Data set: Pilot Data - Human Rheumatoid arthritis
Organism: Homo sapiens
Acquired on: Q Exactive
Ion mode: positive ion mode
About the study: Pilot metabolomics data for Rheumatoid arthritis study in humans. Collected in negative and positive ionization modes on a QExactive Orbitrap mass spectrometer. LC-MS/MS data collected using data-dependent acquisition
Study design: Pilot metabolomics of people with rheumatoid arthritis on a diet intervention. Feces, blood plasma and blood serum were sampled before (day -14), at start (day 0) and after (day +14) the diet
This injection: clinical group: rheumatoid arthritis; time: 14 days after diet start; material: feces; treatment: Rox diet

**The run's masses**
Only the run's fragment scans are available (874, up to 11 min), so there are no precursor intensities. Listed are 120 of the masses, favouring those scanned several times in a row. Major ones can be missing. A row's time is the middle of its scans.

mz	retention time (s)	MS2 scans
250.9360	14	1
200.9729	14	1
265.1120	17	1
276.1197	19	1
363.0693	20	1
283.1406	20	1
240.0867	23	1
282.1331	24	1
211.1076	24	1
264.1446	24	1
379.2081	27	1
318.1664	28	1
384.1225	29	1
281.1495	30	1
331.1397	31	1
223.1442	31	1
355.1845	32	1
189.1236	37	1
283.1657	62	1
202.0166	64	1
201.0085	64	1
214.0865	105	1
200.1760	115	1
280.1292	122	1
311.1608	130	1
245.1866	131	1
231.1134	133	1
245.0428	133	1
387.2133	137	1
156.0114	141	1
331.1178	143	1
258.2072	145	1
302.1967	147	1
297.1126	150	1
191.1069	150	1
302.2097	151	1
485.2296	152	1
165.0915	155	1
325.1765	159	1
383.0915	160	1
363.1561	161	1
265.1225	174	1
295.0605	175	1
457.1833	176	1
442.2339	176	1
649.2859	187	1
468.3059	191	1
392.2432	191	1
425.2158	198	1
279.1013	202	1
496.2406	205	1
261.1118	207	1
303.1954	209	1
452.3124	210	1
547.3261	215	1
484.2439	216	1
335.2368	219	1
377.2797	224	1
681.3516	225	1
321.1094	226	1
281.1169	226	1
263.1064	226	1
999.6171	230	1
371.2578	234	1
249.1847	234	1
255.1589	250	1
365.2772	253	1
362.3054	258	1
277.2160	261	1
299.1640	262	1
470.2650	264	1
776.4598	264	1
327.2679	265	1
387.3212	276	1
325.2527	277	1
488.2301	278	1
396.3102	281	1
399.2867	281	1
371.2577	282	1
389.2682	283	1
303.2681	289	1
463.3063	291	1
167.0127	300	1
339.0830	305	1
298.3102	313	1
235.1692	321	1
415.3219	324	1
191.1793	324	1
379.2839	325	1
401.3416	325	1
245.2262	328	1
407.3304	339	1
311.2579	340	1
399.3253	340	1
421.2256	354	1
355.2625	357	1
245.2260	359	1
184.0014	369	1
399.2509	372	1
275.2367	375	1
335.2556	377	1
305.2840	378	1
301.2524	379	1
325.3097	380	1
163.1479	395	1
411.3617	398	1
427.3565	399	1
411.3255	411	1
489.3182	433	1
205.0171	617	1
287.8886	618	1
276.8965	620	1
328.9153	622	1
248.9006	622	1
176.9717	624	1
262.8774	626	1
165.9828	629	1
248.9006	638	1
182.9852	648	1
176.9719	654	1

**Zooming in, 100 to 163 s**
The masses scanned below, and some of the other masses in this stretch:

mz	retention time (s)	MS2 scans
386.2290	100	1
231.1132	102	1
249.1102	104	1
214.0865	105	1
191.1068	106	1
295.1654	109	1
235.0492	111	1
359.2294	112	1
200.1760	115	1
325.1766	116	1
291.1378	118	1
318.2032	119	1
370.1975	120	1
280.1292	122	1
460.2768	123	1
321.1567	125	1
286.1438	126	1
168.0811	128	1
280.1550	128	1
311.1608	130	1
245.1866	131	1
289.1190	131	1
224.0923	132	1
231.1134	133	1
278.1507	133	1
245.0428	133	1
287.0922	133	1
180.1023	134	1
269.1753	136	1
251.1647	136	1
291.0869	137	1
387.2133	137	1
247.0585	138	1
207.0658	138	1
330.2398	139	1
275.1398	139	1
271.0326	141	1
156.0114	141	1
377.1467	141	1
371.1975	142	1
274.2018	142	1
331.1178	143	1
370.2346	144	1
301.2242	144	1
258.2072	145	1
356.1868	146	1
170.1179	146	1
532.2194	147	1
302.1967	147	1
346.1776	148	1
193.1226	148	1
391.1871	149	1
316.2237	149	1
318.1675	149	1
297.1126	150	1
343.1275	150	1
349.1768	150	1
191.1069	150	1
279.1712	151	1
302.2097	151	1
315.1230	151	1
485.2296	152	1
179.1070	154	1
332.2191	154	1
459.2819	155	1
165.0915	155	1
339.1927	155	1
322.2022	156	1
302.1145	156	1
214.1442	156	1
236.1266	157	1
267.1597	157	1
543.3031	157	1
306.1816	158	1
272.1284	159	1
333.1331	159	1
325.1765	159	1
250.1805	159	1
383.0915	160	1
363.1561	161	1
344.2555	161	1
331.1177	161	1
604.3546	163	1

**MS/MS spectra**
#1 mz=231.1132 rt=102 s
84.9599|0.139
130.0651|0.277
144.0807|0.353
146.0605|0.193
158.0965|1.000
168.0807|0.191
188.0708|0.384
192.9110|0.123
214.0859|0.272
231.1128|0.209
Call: [M+H]+ of Tetrahydroharman-3-carboxylic acid (C13H14N2O2); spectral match. c12c([nH]c3ccccc13)C(C)NC(C(=O)O)C2 Regioisomers cannot be ruled out by MS2.
Peak assignments: 130.0651 C9H8N+ indolylmethyl (quinolinium) | 144.0807 C10H10N+ | 146.0605 C9H8NO+ | 158.0965 C11H12N+ | 168.0807 C12H10N+ | 188.0708 C11H10NO2+ | 214.0859 C13H12NO2+ | 231.1128 C13H15N2O2+ (precursor)

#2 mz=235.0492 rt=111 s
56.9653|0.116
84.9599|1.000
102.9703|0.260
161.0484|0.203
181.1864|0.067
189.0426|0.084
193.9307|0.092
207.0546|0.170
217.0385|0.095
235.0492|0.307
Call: Reads as inorganic or metal-containing ion.

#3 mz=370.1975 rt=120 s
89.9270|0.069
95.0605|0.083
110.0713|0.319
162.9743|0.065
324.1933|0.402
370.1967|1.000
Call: Likely formula C17H27N3O6 ([M+H]+, ion C17H28N3O6+).
Peak assignments: 95.0605 C5H7N2+ | 110.0713 C5H8N3+ | 324.1933 C16H26N3O4+ | 370.1967 C17H28N3O6+ (precursor)
Candidates for C17H27N3O6 [M+H]+, with the chance of each: O=C(O)CCCCCCCCC(O)C(=O)NC(Cc1cnc[nH]1)C(=O)O (in silico) 9% | O=C(O)CCCCCCCC(O)CC(=O)NC(Cc1cnc[nH]1)C(=O)O (in silico) 5% | none of these 86%

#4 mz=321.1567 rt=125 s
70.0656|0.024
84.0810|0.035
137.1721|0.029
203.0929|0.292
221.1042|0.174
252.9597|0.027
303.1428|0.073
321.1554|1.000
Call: Likely formula C15H20N4O4 ([M+H]+, ion C15H21N4O4+).
Peak assignments: 70.0656 C4H8N+ | 84.0810 C5H10N+ | 203.0929 C10H11N4O+ | 221.1042 C10H13N4O2+ | 321.1554 C15H21N4O4+ (precursor)

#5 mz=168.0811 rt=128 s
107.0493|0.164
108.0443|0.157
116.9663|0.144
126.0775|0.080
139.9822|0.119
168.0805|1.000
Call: The ion is C12H10N+. Possibly formed in the source.

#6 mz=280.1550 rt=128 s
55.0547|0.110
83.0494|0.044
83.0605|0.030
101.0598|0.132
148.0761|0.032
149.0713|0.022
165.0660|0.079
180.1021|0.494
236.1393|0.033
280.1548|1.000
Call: Ion formula probably C15H22NO4+.
Peak assignments: 55.0547 C4H7+ | 83.0494 C5H7O+ | 101.0598 C5H9O2+ | 148.0761 C9H10NO+ | 180.1021 C10H14NO2+ | 280.1548 C15H22NO4+ (precursor)

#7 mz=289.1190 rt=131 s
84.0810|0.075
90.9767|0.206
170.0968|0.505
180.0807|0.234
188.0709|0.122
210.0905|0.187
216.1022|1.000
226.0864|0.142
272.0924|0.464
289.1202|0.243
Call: Likely formula C15H16N2O4 ([M+H]+, ion C15H17N2O4+).
Peak assignments: 84.0810 C5H10N+ | 170.0968 C12H12N+ | 180.0807 C13H10N+ | 188.0709 C11H10NO2+ | 210.0905 C14H12NO+ | 216.1022 C13H14NO2+ | 226.0864 C14H12NO2+ | 272.0924 C15H14NO4+ | 289.1202 C15H17N2O4+ (precursor)
Candidates for C15H16N2O4 [M+H]+, with the chance of each: O=C(O)CCC1NC(C(=O)O)Cc2c1[nH]c1ccccc21 27% | none of these 73%

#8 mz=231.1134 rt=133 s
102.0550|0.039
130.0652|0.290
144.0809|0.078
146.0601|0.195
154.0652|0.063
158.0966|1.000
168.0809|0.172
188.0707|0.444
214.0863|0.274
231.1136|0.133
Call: [M+H]+, C13H14N2O2, CC1NC(C(=O)O)Cc2c1[nH]c1ccccc21, Tetrahydroharman-3-carboxylic acid [level 2].
Peak assignments: 102.0550 C4H8NO2+ | 130.0652 C9H8N+ indolylmethyl (quinolinium) | 144.0809 C10H10N+ | 146.0601 C9H8NO+ | 154.0652 C11H8N+ | 158.0966 C11H12N+ | 168.0809 C12H10N+ | 188.0707 C11H10NO2+ | 214.0863 C13H12NO2+ | 231.1136 C13H15N2O2+ (precursor)

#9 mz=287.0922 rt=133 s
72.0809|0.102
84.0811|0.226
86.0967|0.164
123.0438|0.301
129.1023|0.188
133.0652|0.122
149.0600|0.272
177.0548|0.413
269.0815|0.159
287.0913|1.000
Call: Neutral losses: H2O to 269.0815. Low-mass fragments fit 129.1023 C6H13N2O+, 123.0438 C7H7O2+, 86.0967 C5H12N+, 84.0811 C5H10N+, 72.0809 C4H10N+. Often a marker: 86.0967 (leucine or isoleucine immonium), 84.0811 (lysine or pipecolate immonium); isomers are possible. Tentative formulas, best first: C9H15N6O3S+ 0.16.

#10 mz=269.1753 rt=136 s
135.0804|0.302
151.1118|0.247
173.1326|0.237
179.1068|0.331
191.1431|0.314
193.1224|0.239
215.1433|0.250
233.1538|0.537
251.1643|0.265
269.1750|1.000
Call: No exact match. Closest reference: Verrucarol, CC1=CC2OC3CC(O)C(C)(C2(CO)CC1)C31CO1 ([M+H]+ 267.1591), shifted by +2.0157 (+H2). (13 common, 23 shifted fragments) Formula C15H24O4, [M+H]+. Treat the relationship as a lead only.
Peak assignments: 135.0804 C9H11O+ | 173.1326 C13H17+ | 191.1431 C13H19O+ | 215.1433 C15H19O+ | 233.1538 C15H21O2+ | 251.1643 C15H23O3+ | 269.1750 C15H25O4+ (precursor)

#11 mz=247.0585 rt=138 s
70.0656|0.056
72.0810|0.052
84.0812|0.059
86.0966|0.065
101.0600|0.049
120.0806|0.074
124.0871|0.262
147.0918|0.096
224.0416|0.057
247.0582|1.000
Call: Low-mass fragments fit 124.0871 C6H10N3+, 101.0600 C5H9O2+, 86.0966 C5H12N+, 84.0812 C5H10N+, 72.0810 C4H10N+, 70.0656 C4H8N+. Often a marker: 86.0966 (leucine or isoleucine immonium), 84.0812 (lysine or pipecolate immonium), 70.0656 (proline immonium); isomers are possible.

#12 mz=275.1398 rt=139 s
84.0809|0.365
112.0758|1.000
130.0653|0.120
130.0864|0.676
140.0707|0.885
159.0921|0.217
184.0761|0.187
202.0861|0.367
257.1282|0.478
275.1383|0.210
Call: Likely formula C15H18N2O3 ([M+H]+, ion C15H19N2O3+).
Peak assignments: 84.0809 C5H10N+ | 112.0758 C6H10NO+ | 130.0653 C9H8N+ | 130.0864 C6H12NO2+ | 140.0707 C7H10NO2+ | 159.0921 C10H11N2+ | 184.0761 C12H10NO+ | 202.0861 C12H12NO2+ | 257.1282 C15H17N2O2+ | 275.1383 C15H19N2O3+ (precursor)

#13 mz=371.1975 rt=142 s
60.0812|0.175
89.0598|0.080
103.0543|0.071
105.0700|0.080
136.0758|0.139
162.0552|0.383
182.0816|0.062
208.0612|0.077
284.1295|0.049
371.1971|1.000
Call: Low-mass fragments fit 136.0758 C8H10NO+, 105.0700 C8H9+, 103.0543 C8H7+, 89.0598 C4H9O2+, 60.0812 C3H10N+. Often a marker: 136.0758 (tyrosine immonium), 89.0598 (polyethylene glycol unit); isomers are possible.

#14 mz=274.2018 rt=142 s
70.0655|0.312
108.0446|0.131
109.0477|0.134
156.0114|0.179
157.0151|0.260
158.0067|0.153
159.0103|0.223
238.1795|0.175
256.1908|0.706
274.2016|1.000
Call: Likely formula C14H27NO4 ([M+H]+, ion C14H28NO4+).
Peak assignments: 70.0655 C4H8N+ | 108.0446 C6H6NO+ | 238.1795 C14H24NO2+ | 256.1908 C14H26NO3+ | 274.2016 C14H28NO4+ (precursor)

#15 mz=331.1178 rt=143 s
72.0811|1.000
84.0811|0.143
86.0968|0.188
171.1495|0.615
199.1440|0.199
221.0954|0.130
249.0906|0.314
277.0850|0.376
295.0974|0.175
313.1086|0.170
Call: Neutral losses: H2O to 313.1086, 2 H2O to 295.0974. Low-mass fragments fit 171.1495 C9H19N2O+, 86.0968 C5H12N+, 84.0811 C5H10N+, 72.0811 C4H10N+. Often a marker: 86.0968 (leucine or isoleucine immonium); isomers are possible. Tentative formulas, best first: C11H19N6O4S+ 0.22.

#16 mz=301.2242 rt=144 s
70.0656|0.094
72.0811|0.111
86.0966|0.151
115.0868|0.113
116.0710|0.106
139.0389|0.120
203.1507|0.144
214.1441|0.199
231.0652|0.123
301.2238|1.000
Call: Low-mass fragments fit 116.0710 C5H10NO2+, 115.0868 C5H11N2O+, 86.0966 C5H12N+, 72.0811 C4H10N+, 70.0656 C4H8N+. Often a marker: 86.0966 (leucine or isoleucine immonium), 70.0656 (proline immonium); isomers are possible. Tentative formulas, best first: C14H29N4O3+ 0.16.

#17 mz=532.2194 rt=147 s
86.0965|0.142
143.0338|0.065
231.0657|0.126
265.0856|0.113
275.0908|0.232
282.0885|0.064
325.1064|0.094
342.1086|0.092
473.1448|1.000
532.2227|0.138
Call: Neutral losses: C3H9N to 473.1448. Low-mass fragments fit 86.0965 C5H12N+. Tentative formulas, best first: C22H41NNaO8P2+ 0.15; C27H34NO10+ 0.09.

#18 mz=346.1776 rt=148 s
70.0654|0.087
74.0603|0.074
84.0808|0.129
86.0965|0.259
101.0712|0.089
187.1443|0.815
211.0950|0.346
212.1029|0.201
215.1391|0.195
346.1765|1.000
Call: Ion formula probably C18H24N3O4+.
Peak assignments: 70.0654 C4H8N+ | 74.0603 C3H8NO+ | 84.0808 C5H10N+ | 86.0965 C5H12N+ | 101.0712 C4H9N2O+ | 187.1443 C9H19N2O2+ | 211.0950 C9H13N3O3+• | 212.1029 C9H14N3O3+ | 215.1391 C10H19N2O3+ | 346.1765 C18H24N3O4+ (precursor)

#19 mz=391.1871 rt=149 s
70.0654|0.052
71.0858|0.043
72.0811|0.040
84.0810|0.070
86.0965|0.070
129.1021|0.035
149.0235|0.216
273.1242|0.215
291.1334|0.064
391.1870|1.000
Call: Low-mass fragments fit 129.1021 C6H13N2O+, 86.0965 C5H12N+, 84.0810 C5H10N+, 72.0811 C4H10N+, 71.0858 C5H11+, 70.0654 C4H8N+. Often a marker: 86.0965 (leucine or isoleucine immonium), 84.0810 (lysine or pipecolate immonium), 70.0654 (proline immonium); isomers are possible. Tentative formulas, best first: C20H27N2O6+ 0.12.

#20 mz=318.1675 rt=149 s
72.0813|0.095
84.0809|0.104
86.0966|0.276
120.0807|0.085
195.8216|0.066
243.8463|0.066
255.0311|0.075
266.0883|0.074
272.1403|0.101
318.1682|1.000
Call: Ion formula probably C16H25NNaO4+.
Peak assignments: 72.0813 C4H10N+ | 84.0809 C5H10N+ | 86.0966 C5H12N+ | 120.0807 C8H10N+ | 318.1682 C16H25NNaO4+ (precursor)

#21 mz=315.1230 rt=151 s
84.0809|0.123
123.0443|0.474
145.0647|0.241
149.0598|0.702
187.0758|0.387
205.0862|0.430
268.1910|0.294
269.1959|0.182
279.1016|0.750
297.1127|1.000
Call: Neutral losses: H2O to 297.1127, 2 H2O to 279.1016. Low-mass fragments fit 123.0443 C7H7O2+, 84.0809 C5H10N+.

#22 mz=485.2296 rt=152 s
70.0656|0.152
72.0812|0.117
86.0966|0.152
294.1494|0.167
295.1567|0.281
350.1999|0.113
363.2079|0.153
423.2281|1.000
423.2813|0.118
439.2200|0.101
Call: Low-mass fragments fit 86.0966 C5H12N+, 72.0812 C4H10N+, 70.0656 C4H8N+. Often a marker: 86.0966 (leucine or isoleucine immonium), 70.0656 (proline immonium); isomers are possible.

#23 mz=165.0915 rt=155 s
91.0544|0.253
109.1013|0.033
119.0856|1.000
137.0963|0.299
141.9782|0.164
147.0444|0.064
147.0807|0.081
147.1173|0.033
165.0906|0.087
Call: Likely formula C10H12O2 ([M+H]+, ion C10H13O2+).
Peak assignments: 91.0544 C7H7+ | 119.0856 C9H11+ | 137.0963 C9H13O+ | 147.0807 C10H11O+ | 165.0906 C10H13O2+ (precursor)

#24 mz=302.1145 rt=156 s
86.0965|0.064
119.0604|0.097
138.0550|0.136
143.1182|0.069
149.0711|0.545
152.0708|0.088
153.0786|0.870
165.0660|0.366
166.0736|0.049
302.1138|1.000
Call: [M+H]+ of C15H15N3O4; best candidate, uncertain: Cc1ncc(CO)c(C=NNc2ccc(C(=O)O)cc2)c1O.
Peak assignments: 119.0604 C7H7N2+ | 138.0550 C7H8NO2+ | 149.0711 C8H9N2O+ | 152.0708 C8H10NO2+ | 153.0786 C8H11NO2+• | 165.0660 C8H9N2O2+ | 302.1138 C15H16N3O4+ (precursor)
Candidates for C15H15N3O4 [M+H]+, with the chance of each: Cc1ncc(CO)c(C=NNc2ccc(C(=O)O)cc2)c1O 53% | Cc1ncc(CO)c(C=NN=Cc2ccc(O)c(O)c2)c1O 8% | none of these 39%

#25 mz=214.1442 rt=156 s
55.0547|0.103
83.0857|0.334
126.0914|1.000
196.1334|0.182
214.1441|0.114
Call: The ion is C11H20NO3+.
Peak assignments: 55.0547 C4H7+ | 83.0857 C6H11+ | 126.0914 C7H12NO+ | 196.1334 C11H18NO2+ | 214.1441 C11H20NO3+ (precursor)

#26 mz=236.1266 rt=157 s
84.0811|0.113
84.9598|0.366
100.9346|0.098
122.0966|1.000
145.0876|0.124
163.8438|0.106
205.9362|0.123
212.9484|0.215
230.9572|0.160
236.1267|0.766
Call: The ion is C11H19NNaO3+. This ion alone may not settle the call.
Peak assignments: 84.0811 C5H10N+ | 122.0966 C8H12N+ | 236.1267 C11H19NNaO3+ (precursor)

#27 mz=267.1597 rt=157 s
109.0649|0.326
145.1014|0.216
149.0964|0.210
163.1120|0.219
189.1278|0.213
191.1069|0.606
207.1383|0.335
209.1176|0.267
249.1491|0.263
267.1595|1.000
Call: The ion is C15H23O4+.
Peak assignments: 109.0649 C7H9O+ | 145.1014 C11H13+ | 149.0964 C10H13O+ | 163.1120 C11H15O+ | 189.1278 C13H17O+ | 191.1069 C12H15O2+ | 207.1383 C13H19O2+ | 209.1176 C12H17O3+ | 249.1491 C15H21O3+ | 267.1595 C15H23O4+ (precursor)

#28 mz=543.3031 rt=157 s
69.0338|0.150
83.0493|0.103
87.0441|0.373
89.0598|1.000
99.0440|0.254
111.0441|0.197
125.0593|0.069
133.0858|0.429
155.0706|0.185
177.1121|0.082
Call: Likely formula C24H46O13 ([M+H]+, ion C24H47O13+).
Peak assignments: 69.0338 C4H5O+ | 83.0493 C5H7O+ | 87.0441 C4H7O2+ | 89.0598 C4H9O2+ | 99.0440 C5H7O2+ | 111.0441 C6H7O2+ | 125.0593 C7H9O2+ | 133.0858 C6H13O3+ | 155.0706 C8H11O3+ | 177.1121 C8H17O4+
Candidates for C24H46O13 [M+H]+, with the chance of each: OCCOCCOCCOCCOCCOC1COC2C(OCCOCCOCCOCCO)COC12 (in silico) 9% | O=C(O)CCCCC(=O)OCCOCCOCCOCCOCCOCCOCCOCCOCCO 4% | none of these 87%

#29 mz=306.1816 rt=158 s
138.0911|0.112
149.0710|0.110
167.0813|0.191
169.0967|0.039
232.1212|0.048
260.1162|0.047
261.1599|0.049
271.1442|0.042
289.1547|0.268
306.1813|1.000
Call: Ion formula probably C16H24N3O3+.
Peak assignments: 138.0911 C8H12NO+ | 149.0710 C8H9N2O+ | 167.0813 C8H11N2O2+ | 169.0967 C8H13N2O2+ | 232.1212 C13H16N2O2+• | 260.1162 C14H16N2O3+• | 261.1599 C15H21N2O2+ | 271.1442 C16H19N2O2+ | 289.1547 C16H21N2O3+ | 306.1813 C16H24N3O3+ (precursor)

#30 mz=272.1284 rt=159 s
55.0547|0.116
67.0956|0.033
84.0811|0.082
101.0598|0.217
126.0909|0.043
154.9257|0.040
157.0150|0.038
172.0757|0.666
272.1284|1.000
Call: The ion is C16H18NO3+.
Peak assignments: 55.0547 C4H7+ | 84.0811 C5H10N+ | 101.0598 C5H9O2+ | 126.0909 C7H12NO+ | 172.0757 C11H10NO+ | 272.1284 C16H18NO3+ (precursor)

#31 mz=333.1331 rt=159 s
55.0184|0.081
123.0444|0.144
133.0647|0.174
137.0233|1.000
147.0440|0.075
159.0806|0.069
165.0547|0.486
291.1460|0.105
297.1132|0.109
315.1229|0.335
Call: Ion formula probably C18H21O6+.
Peak assignments: 55.0184 C3H3O+ | 123.0444 C7H7O2+ | 133.0647 C9H9O+ | 137.0233 C7H5O3+ | 147.0440 C9H7O2+ | 159.0806 C11H11O+ | 165.0547 C9H9O3+ | 297.1132 C18H17O4+ | 315.1229 C18H19O5+

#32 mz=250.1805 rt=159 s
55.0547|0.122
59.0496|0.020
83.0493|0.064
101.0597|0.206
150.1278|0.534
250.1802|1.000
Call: The ion is C15H24NO2+.
Peak assignments: 55.0547 C4H7+ | 83.0493 C5H7O+ | 101.0597 C5H9O2+ | 150.1278 C10H16N+ | 250.1802 C15H24NO2+ (precursor)

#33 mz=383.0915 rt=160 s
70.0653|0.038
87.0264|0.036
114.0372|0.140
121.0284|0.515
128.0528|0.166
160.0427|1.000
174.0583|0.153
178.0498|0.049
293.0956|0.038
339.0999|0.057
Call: Likely formula C16H18N2O7S ([M+H]+, ion C16H19N2O7S+). Likely class: Carboxylic acids and derivatives.
Peak assignments: 114.0372 C5H8NS+ | 121.0284 C7H5O2+ | 128.0528 C6H10NS+ | 160.0427 C6H10NO2S+ | 174.0583 C7H12NO2S+ | 178.0498 C9H8NO3+ | 339.0999 C15H19N2O5S+
Candidates for C16H18N2O7S [M+H]+, with the chance of each: CC1(C)SC(C(NC(=O)C(=O)c2ccc(O)cc2)C(=O)O)NC1C(=O)O (in silico) 22% | none of these 78%

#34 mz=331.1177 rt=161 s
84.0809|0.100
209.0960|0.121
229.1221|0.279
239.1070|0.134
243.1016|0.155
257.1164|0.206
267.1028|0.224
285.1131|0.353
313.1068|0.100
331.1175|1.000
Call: Best formula C18H18O6 as [M+H]+; not identified further.
Peak assignments: 209.0960 C15H13O+ | 229.1221 C15H17O2+ | 239.1070 C16H15O2+ | 243.1016 C15H15O3+ | 257.1164 C16H17O3+ | 267.1028 C17H15O3+ | 285.1131 C17H17O4+ | 313.1068 C18H17O5+ | 331.1175 C18H19O6+ (precursor)

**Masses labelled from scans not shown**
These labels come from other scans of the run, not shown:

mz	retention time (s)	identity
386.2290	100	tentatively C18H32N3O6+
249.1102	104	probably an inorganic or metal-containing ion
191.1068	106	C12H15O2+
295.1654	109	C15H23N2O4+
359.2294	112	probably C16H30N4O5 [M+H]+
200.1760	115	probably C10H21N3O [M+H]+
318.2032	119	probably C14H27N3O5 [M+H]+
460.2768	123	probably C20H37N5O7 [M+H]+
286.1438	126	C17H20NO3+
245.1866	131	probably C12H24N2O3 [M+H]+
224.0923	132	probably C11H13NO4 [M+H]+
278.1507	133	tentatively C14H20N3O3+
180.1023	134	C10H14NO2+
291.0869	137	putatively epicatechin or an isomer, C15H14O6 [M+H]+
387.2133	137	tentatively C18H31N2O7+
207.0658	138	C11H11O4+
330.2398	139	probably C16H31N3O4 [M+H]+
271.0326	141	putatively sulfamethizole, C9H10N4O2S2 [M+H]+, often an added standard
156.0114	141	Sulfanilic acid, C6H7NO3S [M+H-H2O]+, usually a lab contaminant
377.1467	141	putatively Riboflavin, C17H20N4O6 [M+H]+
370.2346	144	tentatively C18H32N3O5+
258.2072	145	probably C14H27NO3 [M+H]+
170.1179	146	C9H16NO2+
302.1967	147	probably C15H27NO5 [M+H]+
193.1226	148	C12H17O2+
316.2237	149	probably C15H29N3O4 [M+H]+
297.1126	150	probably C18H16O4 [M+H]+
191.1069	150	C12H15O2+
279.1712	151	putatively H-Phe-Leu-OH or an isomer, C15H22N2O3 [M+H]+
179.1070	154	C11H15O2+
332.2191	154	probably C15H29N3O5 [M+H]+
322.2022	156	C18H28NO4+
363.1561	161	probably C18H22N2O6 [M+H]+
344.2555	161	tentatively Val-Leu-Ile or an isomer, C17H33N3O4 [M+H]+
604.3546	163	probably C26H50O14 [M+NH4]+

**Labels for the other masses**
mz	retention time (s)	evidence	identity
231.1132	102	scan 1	putatively Tetrahydroharman-3-carboxylic acid, C13H14N2O2 [M+H]+
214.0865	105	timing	probably [M+H-NH3]+ of the molecule that gives 231.1132 (putatively Tetrahydroharman-3-carboxylic acid)
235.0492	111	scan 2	probably an inorganic or metal-containing ion
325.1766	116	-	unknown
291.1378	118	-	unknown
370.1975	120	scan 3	probably C17H27N3O6 [M+H]+
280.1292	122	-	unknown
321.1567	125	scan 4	probably C15H20N4O4 [M+H]+
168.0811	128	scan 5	probably C12H10N+
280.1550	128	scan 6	tentatively C15H22NO4+
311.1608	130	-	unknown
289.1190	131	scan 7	probably C15H16N2O4 [M+H]+
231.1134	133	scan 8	putatively Tetrahydroharman-3-carboxylic acid, C13H14N2O2 [M+H]+
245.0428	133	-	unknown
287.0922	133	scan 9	unknown
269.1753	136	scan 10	probably C15H24O4 [M+H]+
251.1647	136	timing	probably [M+H-H2O]+ of the molecule that gives 269.1753 (C15H24O4)
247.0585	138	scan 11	unknown
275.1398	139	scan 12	probably C15H18N2O3 [M+H]+
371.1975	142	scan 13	unknown
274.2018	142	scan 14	probably C14H27NO4 [M+H]+
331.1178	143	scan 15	unknown
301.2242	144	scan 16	unknown
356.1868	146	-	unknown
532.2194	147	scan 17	unknown
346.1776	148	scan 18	tentatively C18H24N3O4+
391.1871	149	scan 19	unknown
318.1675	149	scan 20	tentatively C16H25NNaO4+
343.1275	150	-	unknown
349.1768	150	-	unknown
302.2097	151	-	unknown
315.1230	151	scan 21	unknown
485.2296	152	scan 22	unknown
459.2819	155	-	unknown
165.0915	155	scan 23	probably C10H12O2 [M+H]+
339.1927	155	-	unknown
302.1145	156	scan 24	tentatively Cc1ncc(CO)c(C=NNc2ccc(C(=O)O)cc2)c1O, C15H15N3O4 [M+H]+
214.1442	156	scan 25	C11H20NO3+
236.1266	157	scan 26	probably C11H19NNaO3+
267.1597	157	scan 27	C15H23O4+
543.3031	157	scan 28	probably C24H46O13 [M+H]+
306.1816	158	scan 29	tentatively C16H24N3O3+
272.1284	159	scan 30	C16H18NO3+
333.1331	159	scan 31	tentatively C18H21O6+
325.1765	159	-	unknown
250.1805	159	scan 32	C15H24NO2+
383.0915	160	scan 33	probably C16H18N2O7S [M+H]+
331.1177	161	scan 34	probably C18H18O6 [M+H]+

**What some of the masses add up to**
- At 102 s, 2 masses probably come from one molecule, putatively Tetrahydroharman-3-carboxylic acid (C13H14N2O2): 231.1132 [M+H]+ and 214.0865 [M+H-NH3]+.
- At 136 s, 2 masses probably come from one molecule, C15H24O4: 269.1753 [M+H]+ and 251.1647 [M+H-H2O]+.